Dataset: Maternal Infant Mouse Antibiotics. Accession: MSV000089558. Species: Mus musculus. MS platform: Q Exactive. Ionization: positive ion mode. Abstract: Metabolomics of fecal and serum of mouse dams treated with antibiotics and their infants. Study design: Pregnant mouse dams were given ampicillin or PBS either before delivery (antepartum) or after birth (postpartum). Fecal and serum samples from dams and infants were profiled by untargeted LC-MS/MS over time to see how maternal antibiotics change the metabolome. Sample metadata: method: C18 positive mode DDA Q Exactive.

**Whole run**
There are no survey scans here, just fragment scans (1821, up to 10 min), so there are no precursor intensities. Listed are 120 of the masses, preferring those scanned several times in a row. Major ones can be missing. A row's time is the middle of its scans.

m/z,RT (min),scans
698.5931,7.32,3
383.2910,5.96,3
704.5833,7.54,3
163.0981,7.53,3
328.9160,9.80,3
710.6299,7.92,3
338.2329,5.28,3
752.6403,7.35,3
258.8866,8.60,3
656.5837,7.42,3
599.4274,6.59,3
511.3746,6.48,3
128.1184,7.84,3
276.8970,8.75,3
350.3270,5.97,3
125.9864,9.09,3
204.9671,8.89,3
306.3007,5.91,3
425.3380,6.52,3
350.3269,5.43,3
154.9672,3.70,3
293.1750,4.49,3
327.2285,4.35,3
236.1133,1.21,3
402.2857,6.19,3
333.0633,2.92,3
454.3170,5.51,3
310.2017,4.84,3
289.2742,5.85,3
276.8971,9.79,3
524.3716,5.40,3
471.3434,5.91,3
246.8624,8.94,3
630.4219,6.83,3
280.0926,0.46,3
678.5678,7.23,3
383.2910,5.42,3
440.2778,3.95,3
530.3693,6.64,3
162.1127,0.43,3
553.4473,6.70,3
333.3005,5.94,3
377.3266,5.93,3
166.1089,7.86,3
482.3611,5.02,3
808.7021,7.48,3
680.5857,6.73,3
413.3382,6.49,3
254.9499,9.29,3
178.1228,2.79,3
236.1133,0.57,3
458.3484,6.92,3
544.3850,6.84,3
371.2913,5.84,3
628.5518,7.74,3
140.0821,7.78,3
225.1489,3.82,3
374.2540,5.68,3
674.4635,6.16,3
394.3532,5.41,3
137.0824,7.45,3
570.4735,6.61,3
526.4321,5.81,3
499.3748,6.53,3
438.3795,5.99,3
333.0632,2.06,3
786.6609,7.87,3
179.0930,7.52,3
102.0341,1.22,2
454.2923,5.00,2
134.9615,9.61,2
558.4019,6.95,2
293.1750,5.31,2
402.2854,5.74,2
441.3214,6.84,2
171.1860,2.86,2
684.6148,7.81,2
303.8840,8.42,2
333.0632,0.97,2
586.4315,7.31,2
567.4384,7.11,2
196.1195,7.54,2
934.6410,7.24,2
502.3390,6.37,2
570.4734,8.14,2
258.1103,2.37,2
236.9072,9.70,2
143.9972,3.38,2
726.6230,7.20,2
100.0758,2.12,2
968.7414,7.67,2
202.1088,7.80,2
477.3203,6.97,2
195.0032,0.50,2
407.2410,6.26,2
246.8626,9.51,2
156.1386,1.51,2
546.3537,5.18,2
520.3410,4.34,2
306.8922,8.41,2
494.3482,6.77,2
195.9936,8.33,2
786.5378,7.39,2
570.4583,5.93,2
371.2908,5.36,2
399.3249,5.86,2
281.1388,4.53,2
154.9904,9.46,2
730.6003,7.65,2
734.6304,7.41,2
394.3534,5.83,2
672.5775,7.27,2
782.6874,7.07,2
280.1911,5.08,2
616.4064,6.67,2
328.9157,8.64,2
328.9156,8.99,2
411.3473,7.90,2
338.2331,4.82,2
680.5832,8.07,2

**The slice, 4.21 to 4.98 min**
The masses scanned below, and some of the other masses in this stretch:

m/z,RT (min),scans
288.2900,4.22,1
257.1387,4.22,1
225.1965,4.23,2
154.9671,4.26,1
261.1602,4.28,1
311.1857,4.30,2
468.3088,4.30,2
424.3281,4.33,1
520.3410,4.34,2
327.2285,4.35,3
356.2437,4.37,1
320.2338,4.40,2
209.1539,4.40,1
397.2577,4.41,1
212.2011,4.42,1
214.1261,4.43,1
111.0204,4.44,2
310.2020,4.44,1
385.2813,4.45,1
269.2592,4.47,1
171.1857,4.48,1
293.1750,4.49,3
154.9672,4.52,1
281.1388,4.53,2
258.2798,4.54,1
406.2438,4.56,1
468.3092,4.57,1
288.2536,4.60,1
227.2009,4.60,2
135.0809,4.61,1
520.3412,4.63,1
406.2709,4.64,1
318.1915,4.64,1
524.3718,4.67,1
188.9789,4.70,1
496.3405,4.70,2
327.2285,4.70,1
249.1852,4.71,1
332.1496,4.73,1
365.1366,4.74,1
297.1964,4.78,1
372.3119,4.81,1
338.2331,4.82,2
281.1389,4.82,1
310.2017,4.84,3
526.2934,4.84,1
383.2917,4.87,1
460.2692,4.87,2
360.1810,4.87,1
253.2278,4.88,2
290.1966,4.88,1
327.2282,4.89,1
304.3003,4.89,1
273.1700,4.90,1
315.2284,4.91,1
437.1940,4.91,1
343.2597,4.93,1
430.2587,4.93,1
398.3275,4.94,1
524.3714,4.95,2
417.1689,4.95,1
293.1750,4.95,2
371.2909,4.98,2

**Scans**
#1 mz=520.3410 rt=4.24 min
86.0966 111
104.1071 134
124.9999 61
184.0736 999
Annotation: Fragments are those of a lysophosphatidylcholine. Mass fits LPC 18:2, C26H50NO7P, as [M+H]+.
Annotated peaks:
- 86.0966 = C5H12N+
- 104.1071 = C5H14NO+
- 124.9999 = C2H6O4P+
- 184.0736 = C5H15NO4P+

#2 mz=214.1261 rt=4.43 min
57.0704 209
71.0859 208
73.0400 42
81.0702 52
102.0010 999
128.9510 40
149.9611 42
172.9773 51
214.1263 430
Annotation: Octhilinone, CCCCCCCCn1sccc1=O; C11H19NOS, [M+H]+. No standard was run. (p = 0.92).
Chance of each structure for C11H19NOS [M+H]+:
- Octhilinone, CCCCCCCCn1sccc1=O: 92%
- none of these: 8%
Annotated peaks:
- 57.0704 = C4H9+ (loss of C7H11NOS)
- 71.0859 = C5H11+ (loss of C6H9NOS)
- 81.0702 = C6H9+ (loss of C5H11NOS)
- 102.0010 = C3H4NOS+ (loss of C8H16)
- 214.1263 = C11H20NOS+ precursor

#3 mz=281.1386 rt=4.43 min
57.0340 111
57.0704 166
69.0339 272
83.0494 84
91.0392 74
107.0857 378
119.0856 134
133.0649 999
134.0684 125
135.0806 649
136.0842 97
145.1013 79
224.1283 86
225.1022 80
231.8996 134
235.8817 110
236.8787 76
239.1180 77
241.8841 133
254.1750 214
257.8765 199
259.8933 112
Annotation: Composition C15H21O5+; not identified further. (p = 0.99).
Annotated peaks:
- 57.0340 = C3H5O+
- 57.0704 = C4H9+
- 69.0339 = C4H5O+
- 83.0494 = C5H7O+ (loss of C10H14O4)
- 91.0392 = C3H7O3+ (loss of C12H14O2)
- 107.0857 = C8H11+ (loss of C7H10O5)
- 119.0856 = C9H11+ (loss of C6H10O5)
- 133.0649 = C9H9O+ (loss of C6H12O4)
- 135.0806 = C9H11O+ (loss of C6H10O4)
- 145.1013 = C11H13+ (loss of C4H8O5)

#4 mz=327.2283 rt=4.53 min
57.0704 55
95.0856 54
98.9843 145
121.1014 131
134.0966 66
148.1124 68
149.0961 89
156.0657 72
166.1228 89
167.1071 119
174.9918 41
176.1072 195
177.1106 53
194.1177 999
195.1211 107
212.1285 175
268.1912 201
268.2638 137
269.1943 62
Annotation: Ion C17H31N2O4+, likely [M+NH4]+ of C17H27NO4; structure open. (p = 0.95).
Annotated peaks:
- 57.0704 = C4H9+
- 95.0856 = C7H11+
- 121.1014 = C9H13+
- 134.0966 = C9H12N+ (loss of C8H19NO4)
- 148.1124 = C10H14N+ (loss of C7H17NO4)
- 149.0961 = C10H13O+ (loss of C7H18N2O3)
- 156.0657 = C7H10NO3+ (loss of C10H21NO)
- 166.1228 = C10H16NO+ (loss of C7H15NO3)
- 167.1071 = C10H15O2+ (loss of C7H16N2O2)
- 176.1072 = C11H14NO+
- 194.1177 = C11H16NO2+ (loss of C6H15NO2)
- 212.1285 = C11H18NO3+ (loss of C6H13NO)
- 268.1912 = C15H26NO3+ (loss of C2H5NO)

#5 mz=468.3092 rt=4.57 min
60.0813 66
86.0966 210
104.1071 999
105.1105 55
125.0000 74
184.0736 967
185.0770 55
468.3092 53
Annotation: Level 3: LPC 14:0 | C22H46NO7P | [M+H]+.
Annotated peaks:
- 60.0813 = C3H10N+
- 86.0966 = C5H12N+
- 104.1071 = C5H14NO+
- 125.0000 = C2H6O4P+
- 184.0736 = C5H15NO4P+
- 468.3092 = C22H47NO7P+ precursor

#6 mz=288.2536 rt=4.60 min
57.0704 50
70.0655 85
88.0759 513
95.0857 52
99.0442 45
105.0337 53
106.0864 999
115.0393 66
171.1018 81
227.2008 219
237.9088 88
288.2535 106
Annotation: Tentative: Lauryl diethanolamide (C16H33NO3, [M+H]+), CCCCCCCCCCCC(=O)N(CCO)CCO, or a close isomer. Branching and double-bond position are not determined by this spectrum.
Annotated peaks:
- 57.0704 = C4H9+
- 70.0655 = C4H8N+
- 88.0759 = C4H10NO+
- 95.0857 = C7H11+
- 106.0864 = C4H12NO2+ (loss of C12H22O)
- 227.2008 = C14H27O2+ (loss of C2H7NO)
- 288.2535 = C16H34NO3+ precursor

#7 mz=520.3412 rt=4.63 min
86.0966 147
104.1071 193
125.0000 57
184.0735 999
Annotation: LPC 18:2, C26H50NO7P, [M+H]+; lysophosphatidylcholine by its class-specific fragments.
Annotated peaks:
- 86.0966 = C5H12N+
- 104.1071 = C5H14NO+
- 125.0000 = C2H6O4P+
- 184.0735 = C5H15NO4P+

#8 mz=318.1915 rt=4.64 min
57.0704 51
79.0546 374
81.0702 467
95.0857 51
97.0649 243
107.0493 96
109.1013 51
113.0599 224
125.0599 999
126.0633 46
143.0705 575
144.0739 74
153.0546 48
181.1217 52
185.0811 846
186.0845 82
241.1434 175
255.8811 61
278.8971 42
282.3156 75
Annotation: Ion C15H28NO6+, likely [M+NH4]+ of C15H24O6; structure open. (p = 0.97).
Annotated peaks:
- 57.0704 = C4H9+
- 79.0546 = C6H7+
- 81.0702 = C6H9+
- 95.0857 = C7H11+
- 97.0649 = C6H9O+
- 107.0493 = C7H7O+
- 109.1013 = C8H13+
- 113.0599 = C6H9O2+
- 125.0599 = C7H9O2+ (loss of C8H19NO4)
- 143.0705 = C7H11O3+ (loss of C8H17NO3)
- 153.0546 = C8H9O3+
- 181.1217 = C11H17O2+ (loss of C4H11NO4)
- 185.0811 = C9H13O4+ (loss of C6H15NO2)
- 241.1434 = C13H21O4+ (loss of C2H7NO2)

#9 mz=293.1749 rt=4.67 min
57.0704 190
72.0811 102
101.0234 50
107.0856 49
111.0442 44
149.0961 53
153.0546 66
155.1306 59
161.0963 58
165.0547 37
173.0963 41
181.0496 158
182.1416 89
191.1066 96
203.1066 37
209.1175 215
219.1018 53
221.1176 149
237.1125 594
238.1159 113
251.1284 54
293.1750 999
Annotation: Ion C17H25O4+, likely [M+H]+ of C17H24O4; structure open. (p = 0.94).
Annotated peaks:
- 57.0704 = C4H9+
- 101.0234 = C4H5O3+ (loss of C13H20O)
- 107.0856 = C8H11+ (loss of C9H14O4)
- 111.0442 = C6H7O2+ (loss of C11H18O2)
- 149.0961 = C10H13O+ (loss of C7H12O3)
- 153.0546 = C8H9O3+ (loss of C9H16O)
- 161.0963 = C11H13O+ (loss of C6H12O3)
- 165.0547 = C9H9O3+ (loss of C8H16O)
- 173.0963 = C12H13O+ (loss of C5H12O3)
- 181.0496 = C9H9O4+ (loss of C8H16)
- 191.1066 = C12H15O2+ (loss of C5H10O2)
- 203.1066 = C13H15O2+ (loss of C4H10O2)
- 209.1175 = C12H17O3+ (loss of C5H8O)
- 219.1018 = C13H15O3+ (loss of C4H10O)
- 221.1176 = C13H17O3+ (loss of C4H8O)
- 237.1125 = C13H17O4+ (loss of C4H8)
- 251.1284 = C14H19O4+ (loss of C3H6)
- 293.1750 = C17H25O4+ precursor

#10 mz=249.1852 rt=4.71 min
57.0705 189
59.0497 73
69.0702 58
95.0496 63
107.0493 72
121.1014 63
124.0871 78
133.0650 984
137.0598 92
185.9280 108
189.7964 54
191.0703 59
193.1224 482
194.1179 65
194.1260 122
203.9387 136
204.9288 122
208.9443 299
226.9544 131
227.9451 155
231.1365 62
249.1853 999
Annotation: Ion C16H25O2+, likely [M+H]+ of C16H24O2; structure open. (p = 0.94).
Chance of each structure for C16H24O2 [M+H]+:
- 3',5'-Bis(tert-butyl)-4'-hydroxyacetophenone, CC(=O)c1cc(C(C)(C)C)c(O)c(C(C)(C)C)c1: 17%
- 1-(3,5-dibutyl-4-hydroxyphenyl)ethanone, CCCCc1cc(C(C)=O)cc(CCCC)c1O: 5%
- none of these: 78%
Annotated peaks:
- 57.0705 = C4H9+ (loss of C12H16O2)
- 59.0497 = C3H7O+ (loss of C13H18O)
- 69.0702 = C5H9+ (loss of C11H16O2)
- 95.0496 = C6H7O+ (loss of C10H18O)
- 107.0493 = C7H7O+ (loss of C9H18O)
- 121.1014 = C9H13+ (loss of C7H12O2)
- 133.0650 = C9H9O+ (loss of C7H16O)
- 137.0598 = C8H9O2+ (loss of C8H16)
- 193.1224 = C12H17O2+ (loss of C4H8)
- 249.1853 = C16H25O2+ precursor

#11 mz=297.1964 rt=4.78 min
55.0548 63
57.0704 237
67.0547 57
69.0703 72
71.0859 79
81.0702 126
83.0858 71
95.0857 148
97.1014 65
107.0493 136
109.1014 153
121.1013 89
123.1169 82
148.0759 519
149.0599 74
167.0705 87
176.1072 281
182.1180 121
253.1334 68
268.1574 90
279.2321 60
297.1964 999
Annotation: Ion C19H25N2O+, likely [M+H]+ of C19H24N2O; structure open. (p = 0.95). Class: Benzene and substituted derivatives.
Chance of each structure for C19H24N2O [M+H]+:
- [4-(diethylamino)phenyl]-[4-(ethylamino)phenyl]methanone, CCNc1ccc(C(=O)c2ccc(N(CC)CC)cc2)cc1: 35%
- [4-(diethylamino)phenyl]-[4-(dimethylamino)phenyl]methanone, CCN(CC)c1ccc(C(=O)c2ccc(N(C)C)cc2)cc1: 4%
- none of these: 61%
Annotated peaks:
- 55.0548 = C4H7+
- 57.0704 = C4H9+
- 67.0547 = C5H7+
- 69.0703 = C5H9+
- 71.0859 = C5H11+
- 81.0702 = C6H9+
- 83.0858 = C6H11+
- 95.0857 = C7H11+
- 97.1014 = C7H13+
- 107.0493 = C7H7O+ (loss of C12H18N2)
- 109.1014 = C8H13+ (loss of C11H12N2O)
- 121.1013 = C9H13+ (loss of C10H12N2O)
- 123.1169 = C9H15+ (loss of C10H10N2O)
- 148.0759 = C9H10NO+ (loss of C10H15N)
- 176.1072 = C11H14NO+ (loss of C8H11N)
- 253.1334 = C16H17N2O+ (loss of C3H8)
- 268.1574 = C17H20N2O+•
- 297.1964 = C19H25N2O+ precursor

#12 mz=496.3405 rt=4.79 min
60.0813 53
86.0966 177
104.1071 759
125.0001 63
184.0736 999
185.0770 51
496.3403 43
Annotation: LPC 16:0, C24H50NO7P, [M+H]+; lysophosphatidylcholine by its class-specific fragments. The spectrum gives chain length, not branching or attachment site.
Annotated peaks:
- 60.0813 = C3H10N+
- 86.0966 = C5H12N+
- 104.1071 = C5H14NO+
- 125.0001 = C2H6O4P+
- 184.0736 = C5H15NO4P+
- 496.3403 = C24H51NO7P+ precursor

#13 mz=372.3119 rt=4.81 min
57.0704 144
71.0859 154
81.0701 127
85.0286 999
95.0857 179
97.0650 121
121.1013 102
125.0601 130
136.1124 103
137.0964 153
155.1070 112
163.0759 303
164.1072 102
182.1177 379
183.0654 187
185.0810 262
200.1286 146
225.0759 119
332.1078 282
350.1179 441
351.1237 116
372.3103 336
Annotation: Tentative composition C21H42NO4+. (p = 0.53).
Annotated peaks:
- 57.0704 = C4H9+
- 71.0859 = C5H11+
- 81.0701 = C6H9+
- 85.0286 = C4H5O2+
- 95.0857 = C7H11+
- 97.0650 = C6H9O+
- 121.1013 = C9H13+
- 125.0601 = C7H9O2+
- 136.1124 = C9H14N+
- 137.0964 = C9H13O+
- 155.1070 = C9H15O2+
- 163.0759 = C10H11O2+
- 164.1072 = C10H14NO+
- 182.1177 = C10H16NO2+
- 185.0810 = C9H13O4+
- 200.1286 = C10H18NO3+ (loss of C11H24O)
- 372.3103 = C21H42NO4+ precursor

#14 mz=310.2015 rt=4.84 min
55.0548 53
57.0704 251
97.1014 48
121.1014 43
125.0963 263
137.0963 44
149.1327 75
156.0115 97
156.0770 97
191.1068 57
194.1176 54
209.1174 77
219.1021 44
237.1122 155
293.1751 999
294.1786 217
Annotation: Ion C17H28NO4+, likely [M+NH4]+ of C17H24O4; structure open. (p = 0.92).
Annotated peaks:
- 55.0548 = C4H7+
- 57.0704 = C4H9+
- 97.1014 = C7H13+
- 121.1014 = C9H13+ (loss of C8H15NO4)
- 125.0963 = C8H13O+ (loss of C9H15NO3)
- 137.0963 = C9H13O+ (loss of C8H15NO3)
- 149.1327 = C11H17+ (loss of C6H11NO4)
- 191.1068 = C12H15O2+ (loss of C5H13NO2)
- 194.1176 = C11H16NO2+ (loss of C6H12O2)
- 209.1174 = C12H17O3+ (loss of C5H11NO)
- 237.1122 = C13H17O4+ (loss of C4H11N)
- 293.1751 = C17H25O4+ (loss of NH3)

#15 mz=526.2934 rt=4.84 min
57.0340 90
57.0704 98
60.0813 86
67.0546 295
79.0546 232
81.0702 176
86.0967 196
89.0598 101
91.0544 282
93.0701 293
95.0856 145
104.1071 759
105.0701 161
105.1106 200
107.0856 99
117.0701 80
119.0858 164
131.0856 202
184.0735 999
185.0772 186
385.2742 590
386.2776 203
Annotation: Composition C27H45NO7P+; not identified further. (p = 0.96).
Annotated peaks:
- 57.0340 = C3H5O+
- 57.0704 = C4H9+
- 60.0813 = C3H10N+
- 67.0546 = C5H7+
- 79.0546 = C6H7+
- 81.0702 = C6H9+
- 86.0967 = C5H12N+
- 91.0544 = C7H7+
- 93.0701 = C7H9+
- 95.0856 = C7H11+
- 104.1071 = C5H14NO+
- 105.0701 = C8H9+
- 107.0856 = C8H11+
- 117.0701 = C9H9+
- 119.0858 = C9H11+
- 131.0856 = C10H11+
- 184.0735 = C5H15NO4P+
- 385.2742 = C25H37O3+ (loss of C2H8NO4P)

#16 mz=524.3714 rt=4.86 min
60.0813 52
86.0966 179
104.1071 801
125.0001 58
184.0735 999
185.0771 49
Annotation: lysophosphatidylcholine; LPC 18:0; C26H54NO7P; [M+H]+.
Annotated peaks:
- 60.0813 = C3H10N+
- 86.0966 = C5H12N+
- 104.1071 = C5H14NO+
- 125.0001 = C2H6O4P+
- 184.0735 = C5H15NO4P+

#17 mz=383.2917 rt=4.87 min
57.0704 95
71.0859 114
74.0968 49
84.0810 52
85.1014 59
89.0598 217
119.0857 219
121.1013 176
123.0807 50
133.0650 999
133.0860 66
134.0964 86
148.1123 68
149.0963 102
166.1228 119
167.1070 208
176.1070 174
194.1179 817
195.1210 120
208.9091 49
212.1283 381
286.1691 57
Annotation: Ion C21H39N2O4+, likely [M+NH4]+ of C21H35NO4; structure open. (p = 0.88).
Annotated peaks:
- 57.0704 = C4H9+
- 71.0859 = C5H11+
- 74.0968 = C4H12N+
- 84.0810 = C5H10N+
- 85.1014 = C6H13+
- 119.0857 = C9H11+
- 121.1013 = C9H13+
- 123.0807 = C8H11O+
- 133.0650 = C9H9O+
- 134.0964 = C9H12N+
- 148.1123 = C10H14N+
- 149.0963 = C10H13O+
- 166.1228 = C10H16NO+
- 167.1070 = C10H15O2+
- 176.1070 = C11H14NO+
- 194.1179 = C11H16NO2+ (loss of C10H23NO2)
- 212.1283 = C11H18NO3+ (loss of C10H21NO)

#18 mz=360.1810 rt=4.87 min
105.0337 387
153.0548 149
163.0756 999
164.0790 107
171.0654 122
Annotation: Composition C20H26NO5+; not identified further. (p = 0.92). Class: Benzene and substituted derivatives.
Annotated peaks:
- 105.0337 = C7H5O+
- 153.0548 = C8H9O3+
- 163.0756 = C10H11O2+ (loss of C10H15NO3)
- 171.0654 = C8H11O4+ (loss of C12H15NO)

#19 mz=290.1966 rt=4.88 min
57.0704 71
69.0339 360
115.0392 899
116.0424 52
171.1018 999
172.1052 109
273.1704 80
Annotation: Composition C14H28NO5+; not identified further. (p = 1.00).
Annotated peaks:
- 57.0704 = C4H9+
- 69.0339 = C4H5O+
- 115.0392 = C5H7O3+ (loss of C9H21NO2)
- 171.1018 = C9H15O3+ (loss of C5H13NO2)
- 273.1704 = C14H25O5+ (loss of NH3)

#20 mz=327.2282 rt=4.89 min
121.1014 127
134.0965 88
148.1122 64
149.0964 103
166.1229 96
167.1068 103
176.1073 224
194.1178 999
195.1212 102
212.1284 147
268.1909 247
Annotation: Ion C17H31N2O4+, likely [M+NH4]+ of C17H27NO4; structure open. (p = 0.97).
Annotated peaks:
- 121.1014 = C9H13+
- 134.0965 = C9H12N+ (loss of C8H19NO4)
- 148.1122 = C10H14N+ (loss of C7H17NO4)
- 149.0964 = C10H13O+ (loss of C7H18N2O3)
- 166.1229 = C10H16NO+ (loss of C7H15NO3)
- 167.1068 = C10H15O2+ (loss of C7H16N2O2)
- 176.1073 = C11H14NO+
- 194.1178 = C11H16NO2+ (loss of C6H15NO2)
- 212.1284 = C11H18NO3+ (loss of C6H13NO)
- 268.1909 = C15H26NO3+ (loss of C2H5NO)

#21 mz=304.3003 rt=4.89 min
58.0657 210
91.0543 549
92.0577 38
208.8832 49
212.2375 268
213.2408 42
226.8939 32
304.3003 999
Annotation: [M]+ of C21H38N: Benzododecinium, CCCCCCCCCCCC[N+](C)(C)Cc1ccccc1, or an isomer much like it. (p = 0.96). Class: Benzene and substituted derivatives.
Annotated peaks:
- 58.0657 = C3H8N+
- 91.0543 = C7H7+
- 212.2375 = C14H30N+ (loss of C7H8)
- 304.3003 = C21H38N+ precursor

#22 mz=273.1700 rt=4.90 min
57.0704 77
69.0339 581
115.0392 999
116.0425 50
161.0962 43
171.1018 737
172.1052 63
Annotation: Tentatively dibutyl oxolane-2,5-dicarboxylate, CCCCOC(=O)C1CCC(C(=O)OCCCC)O1 (C14H24O5, [M+H]+). (p = 0.55).
Chance of each structure for C14H24O5 [M+H]+:
- dibutyl oxolane-2,5-dicarboxylate, CCCCOC(=O)C1CCC(C(=O)OCCCC)O1: 55%
- bis(2-methylpropyl) oxolane-2,5-dicarboxylate, CC(C)COC(=O)C1CCC(C(=O)OCC(C)C)O1: 6%
- none of these: 39%
Annotated peaks:
- 57.0704 = C4H9+
- 69.0339 = C4H5O+
- 115.0392 = C5H7O3+ (loss of C9H18O2)
- 161.0962 = C11H13O+
- 171.1018 = C9H15O3+ (loss of C5H10O2)

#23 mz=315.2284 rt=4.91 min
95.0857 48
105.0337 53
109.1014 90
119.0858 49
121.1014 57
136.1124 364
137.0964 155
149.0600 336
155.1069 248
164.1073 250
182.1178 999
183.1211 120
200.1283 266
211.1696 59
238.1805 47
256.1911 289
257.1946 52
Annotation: Composition C16H31N2O4+; not identified further. (p = 1.00).
Annotated peaks:
- 95.0857 = C7H11+
- 105.0337 = C7H5O+
- 109.1014 = C8H13+
- 119.0858 = C9H11+
- 121.1014 = C9H13+ (loss of C7H18N2O4)
- 136.1124 = C9H14N+ (loss of C7H17NO4)
- 137.0964 = C9H13O+ (loss of C7H18N2O3)
- 149.0600 = C9H9O2+
- 155.1069 = C9H15O2+ (loss of C7H16N2O2)
- 164.1073 = C10H14NO+
- 182.1178 = C10H16NO2+ (loss of C6H15NO2)
- 200.1283 = C10H18NO3+ (loss of C6H13NO)
- 211.1696 = C13H23O2+ (loss of C3H8N2O2)
- 238.1805 = C14H24NO2+ (loss of C2H7NO2)
- 256.1911 = C14H26NO3+ (loss of C2H5NO)

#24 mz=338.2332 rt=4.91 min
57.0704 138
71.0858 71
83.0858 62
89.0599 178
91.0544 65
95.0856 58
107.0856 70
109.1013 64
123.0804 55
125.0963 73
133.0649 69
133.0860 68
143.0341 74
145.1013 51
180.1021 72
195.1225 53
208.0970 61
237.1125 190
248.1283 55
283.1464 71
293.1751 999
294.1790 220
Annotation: Composition C19H32NO4+; not identified further. (p = 0.93).
Annotated peaks:
- 57.0704 = C4H9+
- 71.0858 = C5H11+
- 83.0858 = C6H11+
- 91.0544 = C7H7+
- 95.0856 = C7H11+
- 107.0856 = C8H11+
- 109.1013 = C8H13+
- 123.0804 = C8H11O+
- 125.0963 = C8H13O+
- 133.0649 = C9H9O+
- 143.0341 = C6H7O4+ (loss of C13H25N)
- 145.1013 = C11H13+ (loss of C8H19NO4)
- 180.1021 = C10H14NO2+ (loss of C9H18O2)
- 208.0970 = C11H14NO3+ (loss of C8H18O)
- 237.1125 = C13H17O4+ (loss of C6H15N)
- 293.1751 = C17H25O4+ (loss of C2H7N)

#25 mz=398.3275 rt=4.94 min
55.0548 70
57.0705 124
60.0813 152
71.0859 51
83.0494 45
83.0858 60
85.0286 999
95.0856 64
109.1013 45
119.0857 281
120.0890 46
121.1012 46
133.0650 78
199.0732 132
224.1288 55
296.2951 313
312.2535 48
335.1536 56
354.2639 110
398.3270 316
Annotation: Composition C23H44NO4+; not identified further. (p = 0.98). Class: Fatty Acyls.
Annotated peaks:
- 55.0548 = C4H7+
- 57.0705 = C4H9+
- 60.0813 = C3H10N+
- 71.0859 = C5H11+
- 83.0494 = C5H7O+
- 83.0858 = C6H11+
- 85.0286 = C4H5O2+
- 95.0856 = C7H11+
- 109.1013 = C8H13+
- 119.0857 = C9H11+
- 121.1012 = C9H13+
- 133.0650 = C9H9O+
- 296.2951 = C19H38NO+ (loss of C4H6O3)
- 312.2535 = C18H34NO3+ (loss of C5H10O)
- 354.2639 = C20H36NO4+ (loss of C3H8)
- 398.3270 = C23H44NO4+ precursor

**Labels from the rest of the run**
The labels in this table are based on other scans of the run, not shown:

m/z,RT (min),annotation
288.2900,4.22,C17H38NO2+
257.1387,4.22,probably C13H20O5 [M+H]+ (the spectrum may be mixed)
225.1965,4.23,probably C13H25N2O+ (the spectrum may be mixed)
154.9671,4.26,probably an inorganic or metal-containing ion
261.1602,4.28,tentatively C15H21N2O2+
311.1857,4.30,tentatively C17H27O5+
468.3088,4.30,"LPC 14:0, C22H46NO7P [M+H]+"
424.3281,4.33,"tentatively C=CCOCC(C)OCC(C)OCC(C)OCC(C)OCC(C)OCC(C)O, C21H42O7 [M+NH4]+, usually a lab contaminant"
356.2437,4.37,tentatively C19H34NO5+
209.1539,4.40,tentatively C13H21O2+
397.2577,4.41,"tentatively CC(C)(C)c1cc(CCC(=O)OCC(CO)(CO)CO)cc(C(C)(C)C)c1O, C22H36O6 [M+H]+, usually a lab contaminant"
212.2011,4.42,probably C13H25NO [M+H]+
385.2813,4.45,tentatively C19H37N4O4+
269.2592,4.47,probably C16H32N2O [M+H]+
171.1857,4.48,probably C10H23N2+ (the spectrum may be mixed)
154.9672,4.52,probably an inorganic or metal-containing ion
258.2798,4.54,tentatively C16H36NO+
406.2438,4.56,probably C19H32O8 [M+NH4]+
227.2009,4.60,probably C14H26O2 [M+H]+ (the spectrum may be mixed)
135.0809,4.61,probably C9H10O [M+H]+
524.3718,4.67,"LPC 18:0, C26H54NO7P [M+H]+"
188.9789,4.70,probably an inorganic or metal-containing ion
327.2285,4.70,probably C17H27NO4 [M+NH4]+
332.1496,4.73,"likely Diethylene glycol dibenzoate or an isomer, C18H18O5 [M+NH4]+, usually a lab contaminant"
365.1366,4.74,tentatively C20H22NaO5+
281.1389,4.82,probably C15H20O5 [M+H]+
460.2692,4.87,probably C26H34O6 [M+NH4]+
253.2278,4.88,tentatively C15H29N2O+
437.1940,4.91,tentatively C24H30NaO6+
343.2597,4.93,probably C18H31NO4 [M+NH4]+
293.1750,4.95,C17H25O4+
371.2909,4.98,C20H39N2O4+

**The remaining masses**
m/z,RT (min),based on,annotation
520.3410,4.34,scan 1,"LPC 18:2, C26H50NO7P [M+H]+"
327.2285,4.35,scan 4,probably C17H27NO4 [M+NH4]+
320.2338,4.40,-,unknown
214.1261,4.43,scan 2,"Octhilinone, C11H19NOS [M+H]+, usually a lab contaminant"
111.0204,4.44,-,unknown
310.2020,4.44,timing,probably [M+NH4]+ of the molecule that gives 293.1750 (C17H24O4)
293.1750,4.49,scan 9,probably C17H24O4 [M+H]+
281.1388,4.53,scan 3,C15H21O5+
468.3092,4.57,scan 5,"LPC 14:0, C22H46NO7P [M+H]+"
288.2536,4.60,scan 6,"tentatively Lauryl diethanolamide or an isomer, C16H33NO3 [M+H]+, usually a lab contaminant"
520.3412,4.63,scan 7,"LPC 18:2, C26H50NO7P [M+H]+"
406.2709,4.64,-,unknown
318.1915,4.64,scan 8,probably C15H24O6 [M+NH4]+
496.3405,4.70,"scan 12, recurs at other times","LPC 16:0, C24H50NO7P [M+H]+ (perhaps background, or a peak's tail)"
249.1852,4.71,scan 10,probably C16H24O2 [M+H]+
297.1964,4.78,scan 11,probably C19H24N2O [M+H]+
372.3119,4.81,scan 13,tentatively C21H42NO4+
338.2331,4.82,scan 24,C19H32NO4+
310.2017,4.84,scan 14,probably C17H24O4 [M+NH4]+
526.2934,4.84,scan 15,C27H45NO7P+
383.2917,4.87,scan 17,probably C21H35NO4 [M+NH4]+
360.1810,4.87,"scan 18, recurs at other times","C20H26NO5+ (perhaps background, or a peak's tail)"
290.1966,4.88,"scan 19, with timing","probably [M+NH4]+ of the molecule that gives 273.1700 (tentatively dibutyl oxolane-2,5-dicarboxylate)"
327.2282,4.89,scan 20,probably C17H27NO4 [M+NH4]+
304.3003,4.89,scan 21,"Benzododecinium or an isomer, C21H38N [M]+, usually a lab contaminant"
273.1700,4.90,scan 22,"tentatively dibutyl oxolane-2,5-dicarboxylate, C14H24O5 [M+H]+"
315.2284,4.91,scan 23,C16H31N2O4+
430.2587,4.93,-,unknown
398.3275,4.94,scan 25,C23H44NO4+
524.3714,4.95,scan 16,"LPC 18:0, C26H54NO7P [M+H]+"
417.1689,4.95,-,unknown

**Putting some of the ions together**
- At 4.49 min, 2 masses probably come from one molecule, C17H24O4: 293.1750 [M+H]+ and 310.2020 [M+NH4]+.
- At 4.90 min, 2 masses probably come from one molecule, tentatively dibutyl oxolane-2,5-dicarboxylate (C14H24O5): 273.1700 [M+H]+ and 290.1966 [M+NH4]+.